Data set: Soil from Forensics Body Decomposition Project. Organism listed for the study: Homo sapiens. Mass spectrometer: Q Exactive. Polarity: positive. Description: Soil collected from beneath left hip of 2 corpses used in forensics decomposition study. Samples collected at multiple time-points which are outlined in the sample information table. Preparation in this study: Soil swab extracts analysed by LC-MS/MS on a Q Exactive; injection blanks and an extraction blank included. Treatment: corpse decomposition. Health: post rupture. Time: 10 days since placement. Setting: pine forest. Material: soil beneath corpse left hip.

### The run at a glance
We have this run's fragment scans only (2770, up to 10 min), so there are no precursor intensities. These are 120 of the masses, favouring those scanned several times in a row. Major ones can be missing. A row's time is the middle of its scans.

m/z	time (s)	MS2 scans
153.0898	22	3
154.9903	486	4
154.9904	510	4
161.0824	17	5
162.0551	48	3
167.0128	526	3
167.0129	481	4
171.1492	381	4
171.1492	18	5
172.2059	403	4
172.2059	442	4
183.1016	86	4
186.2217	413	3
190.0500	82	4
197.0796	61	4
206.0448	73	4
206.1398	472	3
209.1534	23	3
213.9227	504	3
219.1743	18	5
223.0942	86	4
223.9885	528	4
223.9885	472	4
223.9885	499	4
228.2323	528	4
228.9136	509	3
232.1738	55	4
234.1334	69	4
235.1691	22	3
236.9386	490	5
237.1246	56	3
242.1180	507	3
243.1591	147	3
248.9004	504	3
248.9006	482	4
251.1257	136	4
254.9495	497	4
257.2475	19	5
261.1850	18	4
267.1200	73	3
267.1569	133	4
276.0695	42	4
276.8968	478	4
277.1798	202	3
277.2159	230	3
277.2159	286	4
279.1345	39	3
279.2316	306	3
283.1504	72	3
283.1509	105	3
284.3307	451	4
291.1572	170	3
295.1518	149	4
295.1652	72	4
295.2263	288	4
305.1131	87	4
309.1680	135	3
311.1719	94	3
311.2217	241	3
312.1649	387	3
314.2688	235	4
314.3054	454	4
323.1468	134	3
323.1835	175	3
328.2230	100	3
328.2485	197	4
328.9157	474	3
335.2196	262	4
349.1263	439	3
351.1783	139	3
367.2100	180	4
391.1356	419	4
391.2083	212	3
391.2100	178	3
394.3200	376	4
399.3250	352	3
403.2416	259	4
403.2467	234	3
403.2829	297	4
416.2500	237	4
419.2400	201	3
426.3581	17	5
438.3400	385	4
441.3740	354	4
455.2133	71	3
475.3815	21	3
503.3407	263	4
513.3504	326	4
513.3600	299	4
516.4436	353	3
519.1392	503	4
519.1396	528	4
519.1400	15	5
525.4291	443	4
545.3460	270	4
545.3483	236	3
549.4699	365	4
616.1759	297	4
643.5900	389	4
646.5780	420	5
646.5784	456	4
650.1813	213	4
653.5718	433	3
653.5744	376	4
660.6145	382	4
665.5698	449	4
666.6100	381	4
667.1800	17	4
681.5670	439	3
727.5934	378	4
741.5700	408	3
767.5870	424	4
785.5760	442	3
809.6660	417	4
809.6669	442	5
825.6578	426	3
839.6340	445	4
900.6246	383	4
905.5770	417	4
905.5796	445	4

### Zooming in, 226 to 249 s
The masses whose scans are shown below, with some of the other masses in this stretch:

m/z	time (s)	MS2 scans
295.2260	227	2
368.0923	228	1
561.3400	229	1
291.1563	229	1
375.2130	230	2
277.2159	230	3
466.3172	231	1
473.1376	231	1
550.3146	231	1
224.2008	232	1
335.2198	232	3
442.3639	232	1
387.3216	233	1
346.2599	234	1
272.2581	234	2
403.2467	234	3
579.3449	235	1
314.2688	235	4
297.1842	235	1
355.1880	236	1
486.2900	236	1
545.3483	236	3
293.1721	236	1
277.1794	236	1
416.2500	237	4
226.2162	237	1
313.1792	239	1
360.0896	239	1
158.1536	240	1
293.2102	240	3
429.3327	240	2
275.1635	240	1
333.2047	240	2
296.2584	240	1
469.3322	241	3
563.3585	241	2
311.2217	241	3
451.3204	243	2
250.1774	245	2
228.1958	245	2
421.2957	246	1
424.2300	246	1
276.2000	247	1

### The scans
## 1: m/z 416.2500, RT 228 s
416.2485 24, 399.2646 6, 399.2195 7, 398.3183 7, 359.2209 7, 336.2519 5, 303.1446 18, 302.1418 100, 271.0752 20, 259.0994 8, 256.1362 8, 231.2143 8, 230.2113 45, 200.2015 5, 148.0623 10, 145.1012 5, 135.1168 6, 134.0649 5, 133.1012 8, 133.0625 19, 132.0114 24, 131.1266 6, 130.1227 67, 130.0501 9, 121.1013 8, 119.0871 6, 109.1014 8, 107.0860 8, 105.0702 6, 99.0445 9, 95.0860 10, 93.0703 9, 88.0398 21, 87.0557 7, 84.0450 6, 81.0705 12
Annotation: By mass alone: 130.0501 C5H8NO3+, 109.1014 C8H13+, 107.0860 C8H11+, 105.0702 C8H9+, 95.0860 C7H11+, 93.0703 C7H9+, 88.0398 C3H6NO2+, 87.0557 C3H7N2O+, 84.0450 C4H6NO+, 81.0705 C6H9+. No confident formula. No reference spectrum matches.

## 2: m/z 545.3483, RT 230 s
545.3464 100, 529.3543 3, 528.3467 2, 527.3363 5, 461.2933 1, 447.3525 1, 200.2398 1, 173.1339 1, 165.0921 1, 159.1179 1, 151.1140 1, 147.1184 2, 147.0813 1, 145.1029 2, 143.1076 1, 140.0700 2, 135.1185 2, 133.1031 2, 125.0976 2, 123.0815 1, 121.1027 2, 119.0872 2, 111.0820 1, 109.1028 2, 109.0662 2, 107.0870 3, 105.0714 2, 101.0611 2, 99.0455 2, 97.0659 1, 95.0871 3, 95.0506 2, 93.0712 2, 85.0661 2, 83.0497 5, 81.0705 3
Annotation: By mass alone: 173.1339 C13H17+, 143.1076 C8H15O2+, 123.0815 C8H11O+, 97.0659 C6H9O+, 83.0497 C5H7O+, 81.0705 C6H9+. No confident formula. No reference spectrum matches.

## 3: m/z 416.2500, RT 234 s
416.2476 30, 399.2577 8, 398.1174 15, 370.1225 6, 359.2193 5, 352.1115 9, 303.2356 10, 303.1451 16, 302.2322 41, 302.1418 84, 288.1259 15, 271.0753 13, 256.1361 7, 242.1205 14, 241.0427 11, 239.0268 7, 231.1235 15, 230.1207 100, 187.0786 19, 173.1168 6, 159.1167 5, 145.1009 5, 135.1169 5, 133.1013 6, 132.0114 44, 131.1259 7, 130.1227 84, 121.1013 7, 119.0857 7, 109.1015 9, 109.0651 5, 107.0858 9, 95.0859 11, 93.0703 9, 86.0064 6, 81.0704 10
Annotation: By mass alone: 119.0857 C9H11+, 109.1015 C8H13+, 107.0858 C8H11+, 95.0859 C7H11+, 93.0703 C7H9+, 81.0704 C6H9+. No confident formula. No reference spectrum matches.

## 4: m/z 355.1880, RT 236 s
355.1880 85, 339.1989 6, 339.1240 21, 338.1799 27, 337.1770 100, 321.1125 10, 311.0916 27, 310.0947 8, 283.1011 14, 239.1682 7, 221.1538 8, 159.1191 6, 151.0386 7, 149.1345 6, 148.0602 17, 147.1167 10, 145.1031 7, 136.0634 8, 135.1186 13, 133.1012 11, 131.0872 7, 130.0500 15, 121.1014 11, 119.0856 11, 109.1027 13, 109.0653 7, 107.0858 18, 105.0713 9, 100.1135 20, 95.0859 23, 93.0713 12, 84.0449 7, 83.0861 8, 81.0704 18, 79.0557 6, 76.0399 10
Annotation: Ion C20H28NaO4+, likely [M+Na]+ of C20H28O4; structure open.
Peaks: 81.0704 C6H9+; 83.0861 C6H11+; 95.0859 C7H11+; 107.0858 C8H11+; 109.0653 C7H9O+; 119.0856 C9H11+; 151.0386 C8H7O3+; 221.1538 C14H21O2+; 337.1770 C20H26NaO3+; 355.1880 C20H28NaO4+ (precursor)

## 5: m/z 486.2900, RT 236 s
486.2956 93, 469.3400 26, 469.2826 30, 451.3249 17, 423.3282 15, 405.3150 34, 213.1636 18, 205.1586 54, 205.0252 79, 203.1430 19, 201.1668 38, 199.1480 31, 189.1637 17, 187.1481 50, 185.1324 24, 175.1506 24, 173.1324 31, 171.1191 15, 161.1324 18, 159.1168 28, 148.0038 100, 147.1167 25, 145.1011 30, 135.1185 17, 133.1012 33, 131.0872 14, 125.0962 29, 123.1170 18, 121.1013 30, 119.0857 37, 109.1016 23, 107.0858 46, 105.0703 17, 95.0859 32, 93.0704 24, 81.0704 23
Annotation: By mass alone: 173.1324 C13H17+, 161.1324 C12H17+, 123.1170 C9H15+, 119.0857 C9H11+, 109.1016 C8H13+, 107.0858 C8H11+, 105.0703 C8H9+, 95.0859 C7H11+, 93.0704 C7H9+, 81.0704 C6H9+. No confident formula. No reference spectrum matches.

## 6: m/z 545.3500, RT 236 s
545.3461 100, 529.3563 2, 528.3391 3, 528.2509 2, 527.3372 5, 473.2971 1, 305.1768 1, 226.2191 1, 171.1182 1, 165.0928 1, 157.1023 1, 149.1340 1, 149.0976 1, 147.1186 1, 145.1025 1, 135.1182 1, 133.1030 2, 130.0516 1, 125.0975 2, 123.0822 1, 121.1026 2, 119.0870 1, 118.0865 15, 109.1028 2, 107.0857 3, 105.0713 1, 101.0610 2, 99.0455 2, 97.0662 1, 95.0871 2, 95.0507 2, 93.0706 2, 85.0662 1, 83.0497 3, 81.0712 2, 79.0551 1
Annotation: By mass alone: 171.1182 C13H15+, 157.1023 C12H13+, 118.0865 C5H12NO2+, 107.0857 C8H11+, 101.0610 C5H9O2+, 93.0706 C7H9+, 83.0497 C5H7O+, 79.0551 C6H7+. No confident formula. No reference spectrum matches.

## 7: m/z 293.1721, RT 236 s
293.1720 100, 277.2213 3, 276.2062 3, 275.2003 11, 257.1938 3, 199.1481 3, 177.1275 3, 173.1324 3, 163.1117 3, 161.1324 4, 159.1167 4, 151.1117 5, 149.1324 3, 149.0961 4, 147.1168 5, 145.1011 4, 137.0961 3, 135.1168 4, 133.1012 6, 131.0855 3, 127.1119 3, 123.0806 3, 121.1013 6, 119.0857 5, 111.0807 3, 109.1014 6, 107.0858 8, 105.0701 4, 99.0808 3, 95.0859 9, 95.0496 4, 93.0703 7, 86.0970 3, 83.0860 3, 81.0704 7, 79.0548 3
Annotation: By mass alone: 149.1324 C11H17+, 109.1014 C8H13+, 107.0858 C8H11+, 95.0859 C7H11+, 93.0703 C7H9+, 86.0970 C5H12N+, 83.0860 C6H11+, 81.0704 C6H9+, 79.0548 C6H7+. Commonly read as 86.0970 (leucine or isoleucine immonium), though other structures fit. No confident formula. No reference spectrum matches.

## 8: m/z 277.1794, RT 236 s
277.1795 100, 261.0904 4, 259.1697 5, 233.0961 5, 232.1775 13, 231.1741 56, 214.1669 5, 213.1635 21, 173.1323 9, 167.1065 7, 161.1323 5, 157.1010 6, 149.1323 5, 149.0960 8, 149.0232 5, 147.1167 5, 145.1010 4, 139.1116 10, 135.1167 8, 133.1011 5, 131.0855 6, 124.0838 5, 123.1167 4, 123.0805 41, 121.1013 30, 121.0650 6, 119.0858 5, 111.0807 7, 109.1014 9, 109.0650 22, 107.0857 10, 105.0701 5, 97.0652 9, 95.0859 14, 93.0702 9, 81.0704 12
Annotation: [M+H]+ of C17H24O3; best candidate, uncertain: 13-Keto-8(14)-Podocarpen-18-oic acid, CC1(C(=O)O)CCCC2(C)C3CCC(=O)C=C3CCC12.
Peaks: 81.0704 C6H9+; 93.0702 C7H9+; 95.0859 C7H11+; 97.0652 C6H9O+; 105.0701 C8H9+; 107.0857 C8H11+; 109.0650 C7H9O+; 109.1014 C8H13+; 111.0807 C7H11O+; 119.0858 C9H11+; 121.0650 C8H9O+; 123.0805 C8H11O+; 123.1167 C9H15+; 131.0855 C10H11+; 139.1116 C9H15O+; 149.0232 C8H5O3+; 149.0960 C10H13O+; 149.1323 C11H17+; 157.1010 C12H13+; 161.1323 C12H17+; 167.1065 C10H15O2+; 173.1323 C13H17+; 213.1635 C16H21+; 231.1741 C16H23O+; 259.1697 C17H23O2+; 277.1795 C17H25O3+ (precursor)
Ranked candidates for C17H24O3 [M+H]+: 13-Keto-8(14)-Podocarpen-18-oic acid, CC1(C(=O)O)CCCC2(C)C3CCC(=O)C=C3CCC12 0.61; CC1(C(=O)O)CCC2C(CCC3=CC(=O)CCC32C)C1 0.04; CC(C)=C1CC(C)(C(=O)O)C23CCCC12CC(=O)CC3 0.03; something else 0.32

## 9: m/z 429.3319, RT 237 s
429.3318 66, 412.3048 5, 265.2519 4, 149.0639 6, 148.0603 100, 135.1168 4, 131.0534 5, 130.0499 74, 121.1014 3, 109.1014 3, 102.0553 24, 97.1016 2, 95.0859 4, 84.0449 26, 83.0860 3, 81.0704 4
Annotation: A weak lead: FA 18:1 amide of glutamic acid, C23H41NO5, [M+NH4]+.
Peaks: 84.0449 C4H6NO+; 95.0859 C7H11+; 102.0553 C4H8NO2+; 130.0499 C5H8NO3+; 148.0603 C5H10NO4+; 412.3048 C23H42NO5+; 429.3318 C23H45N2O5+ (precursor)

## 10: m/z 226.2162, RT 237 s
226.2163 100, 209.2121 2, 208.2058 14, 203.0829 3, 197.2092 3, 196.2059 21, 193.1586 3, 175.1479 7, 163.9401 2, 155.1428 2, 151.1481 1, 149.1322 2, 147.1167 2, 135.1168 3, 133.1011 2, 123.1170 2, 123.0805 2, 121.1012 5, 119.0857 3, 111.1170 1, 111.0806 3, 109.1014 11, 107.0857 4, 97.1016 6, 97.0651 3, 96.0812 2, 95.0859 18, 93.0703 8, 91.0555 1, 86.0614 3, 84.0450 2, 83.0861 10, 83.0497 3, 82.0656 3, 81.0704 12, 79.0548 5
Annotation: Composition C14H28NO+; not identified further.
Peaks: 79.0548 C6H7+; 81.0704 C6H9+; 82.0656 C5H8N+; 83.0497 C5H7O+; 83.0861 C6H11+; 84.0450 C4H6NO+; 91.0555 C7H7+; 93.0703 C7H9+; 95.0859 C7H11+; 96.0812 C6H10N+; 97.0651 C6H9O+; 97.1016 C7H13+; 107.0857 C8H11+; 109.1014 C8H13+; 111.0806 C7H11O+; 111.1170 C8H15+; 119.0857 C9H11+; 123.0805 C8H11O+; 123.1170 C9H15+; 149.1322 C11H17+; 151.1481 C11H19+; 155.1428 C10H19O+; 196.2059 C13H26N+; 208.2058 C14H26N+; 226.2163 C14H28NO+ (precursor)

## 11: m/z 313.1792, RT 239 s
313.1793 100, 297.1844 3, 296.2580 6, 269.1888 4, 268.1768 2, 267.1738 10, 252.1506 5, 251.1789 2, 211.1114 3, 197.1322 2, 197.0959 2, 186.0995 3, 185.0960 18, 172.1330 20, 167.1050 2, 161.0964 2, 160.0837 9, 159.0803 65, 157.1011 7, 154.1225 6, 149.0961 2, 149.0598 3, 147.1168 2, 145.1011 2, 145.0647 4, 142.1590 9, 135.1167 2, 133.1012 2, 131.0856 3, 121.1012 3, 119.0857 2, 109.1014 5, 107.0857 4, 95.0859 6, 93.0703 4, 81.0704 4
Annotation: Ion C20H25O3+, likely [M+H]+ of C20H24O3; structure open.
Peaks: 81.0704 C6H9+; 93.0703 C7H9+; 95.0859 C7H11+; 107.0857 C8H11+; 109.1014 C8H13+; 145.0647 C10H9O+; 149.0598 C9H9O2+; 157.1011 C12H13+; 159.0803 C11H11O+; 185.0960 C13H13O+; 211.1114 C15H15O+; 267.1738 C19H23O+; 269.1888 C19H25O+; 313.1793 C20H25O3+ (precursor)
Ranked candidates: Cc1c2c(cc3occc13)C1(C)CCCC(C)(C(=O)O)C1CC2 as [M+H]+ 0.11; C=C(CO)c1ccc2c(c1)C(O)CC1C(C)(C(=O)O)CCCC21C as [M+H-H2O]+ 0.03; something else 0.86

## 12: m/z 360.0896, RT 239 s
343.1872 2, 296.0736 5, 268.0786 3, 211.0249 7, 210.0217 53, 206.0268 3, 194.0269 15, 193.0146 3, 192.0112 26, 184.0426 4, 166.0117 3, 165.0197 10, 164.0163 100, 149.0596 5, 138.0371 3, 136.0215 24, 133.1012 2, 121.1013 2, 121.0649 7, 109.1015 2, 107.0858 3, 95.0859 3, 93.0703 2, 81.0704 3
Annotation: [M+H]+ of C18H17NO5S; best candidate, uncertain: COc1ccc(C2Sc3ccccc3N(CC(=O)O)C(=O)C2O)cc1. Likely class: Benzothiazepines.
Peaks: 121.0649 C8H9O+; 136.0215 C7H6NS+; 149.0596 C9H9O2+; 164.0163 C8H6NOS+; 192.0112 C9H6NO2S+; 194.0269 C9H8NO2S+; 210.0217 C9H8NO3S+; 296.0736 C17H14NO2S+
Ranked candidates for C18H17NO5S [M+H]+: COc1ccc(C2Sc3ccccc3N(CC(=O)O)C(=O)C2O)cc1 0.67; something else 0.33

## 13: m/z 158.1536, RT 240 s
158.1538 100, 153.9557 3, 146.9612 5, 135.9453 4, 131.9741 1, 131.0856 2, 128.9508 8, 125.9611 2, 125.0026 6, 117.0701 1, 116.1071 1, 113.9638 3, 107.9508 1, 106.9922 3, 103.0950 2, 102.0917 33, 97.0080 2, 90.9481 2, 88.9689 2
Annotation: Ion formula probably C9H20NO+.
Peaks: 102.0917 C5H12NO+; 158.1538 C9H20NO+ (precursor)

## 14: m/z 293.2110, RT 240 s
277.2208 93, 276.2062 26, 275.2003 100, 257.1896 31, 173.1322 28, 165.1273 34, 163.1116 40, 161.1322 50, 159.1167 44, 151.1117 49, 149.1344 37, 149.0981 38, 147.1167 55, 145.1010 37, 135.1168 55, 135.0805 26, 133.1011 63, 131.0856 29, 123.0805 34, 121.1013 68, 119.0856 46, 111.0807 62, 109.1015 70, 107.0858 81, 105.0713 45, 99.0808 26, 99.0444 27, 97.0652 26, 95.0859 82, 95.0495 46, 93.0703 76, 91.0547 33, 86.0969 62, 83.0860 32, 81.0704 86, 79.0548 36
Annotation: Precursor loses H2O to 275.2003, 2 H2O to 257.1896. By mass alone: 161.1322 C12H17+, 131.0856 C10H11+, 119.0856 C9H11+, 109.1015 C8H13+, 107.0858 C8H11+, 95.0859 C7H11+, 93.0703 C7H9+, 91.0547 C7H7+, 86.0969 C5H12N+, 83.0860 C6H11+, 81.0704 C6H9+, 79.0548 C6H7+. Commonly read as 91.0547 (benzyl or tropylium), 86.0969 (leucine or isoleucine immonium), though other structures fit. No confident formula. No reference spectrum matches.

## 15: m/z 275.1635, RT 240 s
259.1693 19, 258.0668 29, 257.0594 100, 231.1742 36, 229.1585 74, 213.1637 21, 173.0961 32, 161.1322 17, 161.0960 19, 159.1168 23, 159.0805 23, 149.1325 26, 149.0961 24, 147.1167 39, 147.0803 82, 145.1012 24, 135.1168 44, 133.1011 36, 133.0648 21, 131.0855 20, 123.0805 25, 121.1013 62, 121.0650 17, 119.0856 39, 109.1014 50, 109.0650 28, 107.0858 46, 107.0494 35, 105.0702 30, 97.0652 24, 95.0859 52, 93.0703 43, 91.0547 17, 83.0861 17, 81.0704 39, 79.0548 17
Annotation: Precursor loses CO2 to 231.1742, CH2O2 to 229.1585. By mass alone: 161.1322 C12H17+, 149.1325 C11H17+, 131.0855 C10H11+, 119.0856 C9H11+, 109.1014 C8H13+, 107.0858 C8H11+, 105.0702 C8H9+, 95.0859 C7H11+, 93.0703 C7H9+, 91.0547 C7H7+, 83.0861 C6H11+, 81.0704 C6H9+, 79.0548 C6H7+. Commonly read as 91.0547 (benzyl or tropylium), though other structures fit. No confident formula. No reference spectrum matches.

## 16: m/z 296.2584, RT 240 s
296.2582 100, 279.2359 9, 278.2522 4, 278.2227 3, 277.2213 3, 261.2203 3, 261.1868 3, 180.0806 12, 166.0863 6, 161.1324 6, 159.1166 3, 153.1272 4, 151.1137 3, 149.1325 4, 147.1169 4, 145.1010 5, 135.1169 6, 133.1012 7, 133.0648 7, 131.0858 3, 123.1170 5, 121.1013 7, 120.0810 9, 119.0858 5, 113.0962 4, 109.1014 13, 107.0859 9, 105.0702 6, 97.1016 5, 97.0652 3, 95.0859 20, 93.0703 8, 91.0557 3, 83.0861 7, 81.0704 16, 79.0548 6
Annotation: Ion formula probably C18H34NO2+.
Peaks: 79.0548 C6H7+; 81.0704 C6H9+; 83.0861 C6H11+; 93.0703 C7H9+; 95.0859 C7H11+; 97.0652 C6H9O+; 97.1016 C7H13+; 105.0702 C8H9+; 107.0859 C8H11+; 109.1014 C8H13+; 113.0962 C7H13O+; 119.0858 C9H11+; 120.0810 C8H10N+; 123.1170 C9H15+; 131.0858 C10H11+; 133.0648 C9H9O+; 149.1325 C11H17+; 153.1272 C10H17O+; 161.1324 C12H17+; 261.2203 C18H29O+; 278.2227 C18H30O2+•; 296.2582 C18H34NO2+ (precursor)

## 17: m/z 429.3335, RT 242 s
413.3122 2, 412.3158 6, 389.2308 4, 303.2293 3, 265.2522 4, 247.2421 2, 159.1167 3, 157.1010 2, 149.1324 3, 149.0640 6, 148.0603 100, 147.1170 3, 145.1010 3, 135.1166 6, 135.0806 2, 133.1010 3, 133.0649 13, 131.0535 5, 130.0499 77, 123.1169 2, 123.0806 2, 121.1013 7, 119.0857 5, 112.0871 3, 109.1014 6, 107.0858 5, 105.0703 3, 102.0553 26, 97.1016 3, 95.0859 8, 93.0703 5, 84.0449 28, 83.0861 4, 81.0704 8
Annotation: By mass alone: 130.0499 C5H8NO3+, 119.0857 C9H11+, 109.1014 C8H13+, 102.0553 C4H8NO2+, 95.0859 C7H11+, 84.0449 C4H6NO+, 81.0704 C6H9+. Commonly read as 84.0449 (glutamate or glutamine fragment), though other structures fit. No confident formula. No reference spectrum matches.

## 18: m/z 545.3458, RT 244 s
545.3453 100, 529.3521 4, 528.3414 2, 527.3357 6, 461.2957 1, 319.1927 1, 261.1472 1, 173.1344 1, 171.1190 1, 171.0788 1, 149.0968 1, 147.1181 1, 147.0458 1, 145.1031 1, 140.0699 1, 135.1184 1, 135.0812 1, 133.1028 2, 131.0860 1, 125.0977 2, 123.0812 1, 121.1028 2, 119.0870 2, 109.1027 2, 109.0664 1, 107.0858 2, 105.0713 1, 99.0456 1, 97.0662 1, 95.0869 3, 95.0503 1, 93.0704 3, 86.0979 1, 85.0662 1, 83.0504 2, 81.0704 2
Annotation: Precursor loses H2O to 527.3357. By mass alone: 149.0968 C10H13O+, 135.0812 C9H11O+, 131.0860 C10H11+, 123.0812 C8H11O+, 107.0858 C8H11+, 95.0503 C6H7O+, 93.0704 C7H9+, 81.0704 C6H9+. No confident formula. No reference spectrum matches.

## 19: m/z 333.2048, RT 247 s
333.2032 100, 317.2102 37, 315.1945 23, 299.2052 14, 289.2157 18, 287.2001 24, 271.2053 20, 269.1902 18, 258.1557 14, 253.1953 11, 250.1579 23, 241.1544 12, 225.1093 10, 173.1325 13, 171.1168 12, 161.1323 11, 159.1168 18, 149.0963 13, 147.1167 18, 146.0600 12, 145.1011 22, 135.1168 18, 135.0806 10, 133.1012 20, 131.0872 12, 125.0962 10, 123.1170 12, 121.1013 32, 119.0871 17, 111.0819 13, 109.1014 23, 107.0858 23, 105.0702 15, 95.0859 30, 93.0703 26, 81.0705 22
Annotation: Elutes with scan 4, and together they fit one molecule, C20H28O4, as [M+Na]+ there and [M+H]+ here. From this scan alone: Composition C18H30NaO4+; not identified further. Another ion of the same compound would help confirm this.
Peaks: 81.0705 C6H9+; 93.0703 C7H9+; 95.0859 C7H11+; 105.0702 C8H9+; 107.0858 C8H11+; 109.1014 C8H13+; 123.1170 C9H15+; 125.0962 C8H13O+; 135.0806 C9H11O+; 149.0963 C10H13O+; 161.1323 C12H17+; 171.1168 C13H15+; 173.1325 C13H17+; 225.1093 C10H18NaO4+; 250.1579 C15H22O3+•; 271.2053 C17H28NaO+; 287.2001 C17H28NaO2+; 289.2157 C17H30NaO2+; 315.1945 C18H28NaO3+; 333.2032 C18H30NaO4+ (precursor)

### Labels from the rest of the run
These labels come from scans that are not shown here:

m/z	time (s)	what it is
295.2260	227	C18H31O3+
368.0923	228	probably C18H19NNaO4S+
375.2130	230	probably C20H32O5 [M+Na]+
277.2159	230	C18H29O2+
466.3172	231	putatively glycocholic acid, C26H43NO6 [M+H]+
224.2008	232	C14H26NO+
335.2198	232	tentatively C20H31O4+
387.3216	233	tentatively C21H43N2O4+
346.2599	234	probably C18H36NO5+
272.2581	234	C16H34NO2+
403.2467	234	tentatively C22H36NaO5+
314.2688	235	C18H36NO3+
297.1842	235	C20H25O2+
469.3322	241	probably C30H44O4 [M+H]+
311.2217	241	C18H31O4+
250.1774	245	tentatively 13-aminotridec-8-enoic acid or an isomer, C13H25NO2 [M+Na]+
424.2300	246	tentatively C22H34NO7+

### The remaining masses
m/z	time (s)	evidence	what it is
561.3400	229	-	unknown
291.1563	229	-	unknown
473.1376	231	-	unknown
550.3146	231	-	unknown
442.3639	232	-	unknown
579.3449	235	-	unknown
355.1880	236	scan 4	probably C20H28O4 [M+Na]+
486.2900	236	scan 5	unknown
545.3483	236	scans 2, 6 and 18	unknown
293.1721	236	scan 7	unknown
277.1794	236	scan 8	tentatively 13-Keto-8(14)-Podocarpen-18-oic acid, C17H24O3 [M+H]+
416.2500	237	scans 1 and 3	unknown
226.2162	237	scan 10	C14H28NO+
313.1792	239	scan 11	probably C20H24O3 [M+H]+
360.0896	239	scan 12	tentatively COc1ccc(C2Sc3ccccc3N(CC(=O)O)C(=O)C2O)cc1, C18H17NO5S [M+H]+
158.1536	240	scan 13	tentatively C9H20NO+
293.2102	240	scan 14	unknown
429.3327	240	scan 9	tentatively FA 18:1 amide of glutamic acid, C23H41NO5 [M+NH4]+
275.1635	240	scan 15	unknown
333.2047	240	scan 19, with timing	probably C18H30NaO4+, though it may just be [M+H]+ of the molecule that gives 355.1880 (C20H28O4)
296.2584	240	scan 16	tentatively C18H34NO2+
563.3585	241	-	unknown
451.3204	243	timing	probably [M+H-H2O]+ of the molecule that gives 469.3322 (C30H44O4)
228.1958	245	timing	probably [M+H]+ of the molecule that gives 250.1774 (tentatively 13-aminotridec-8-enoic acid or an isomer)
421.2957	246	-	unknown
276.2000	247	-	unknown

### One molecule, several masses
- At 241 s, 2 masses probably come from one molecule, C30H44O4: 469.3322 [M+H]+ and 451.3204 [M+H-H2O]+.
- At 245 s, 2 masses probably come from one molecule, tentatively 13-aminotridec-8-enoic acid or an isomer (C13H25NO2): 250.1774 [M+Na]+ and 228.1958 [M+H]+.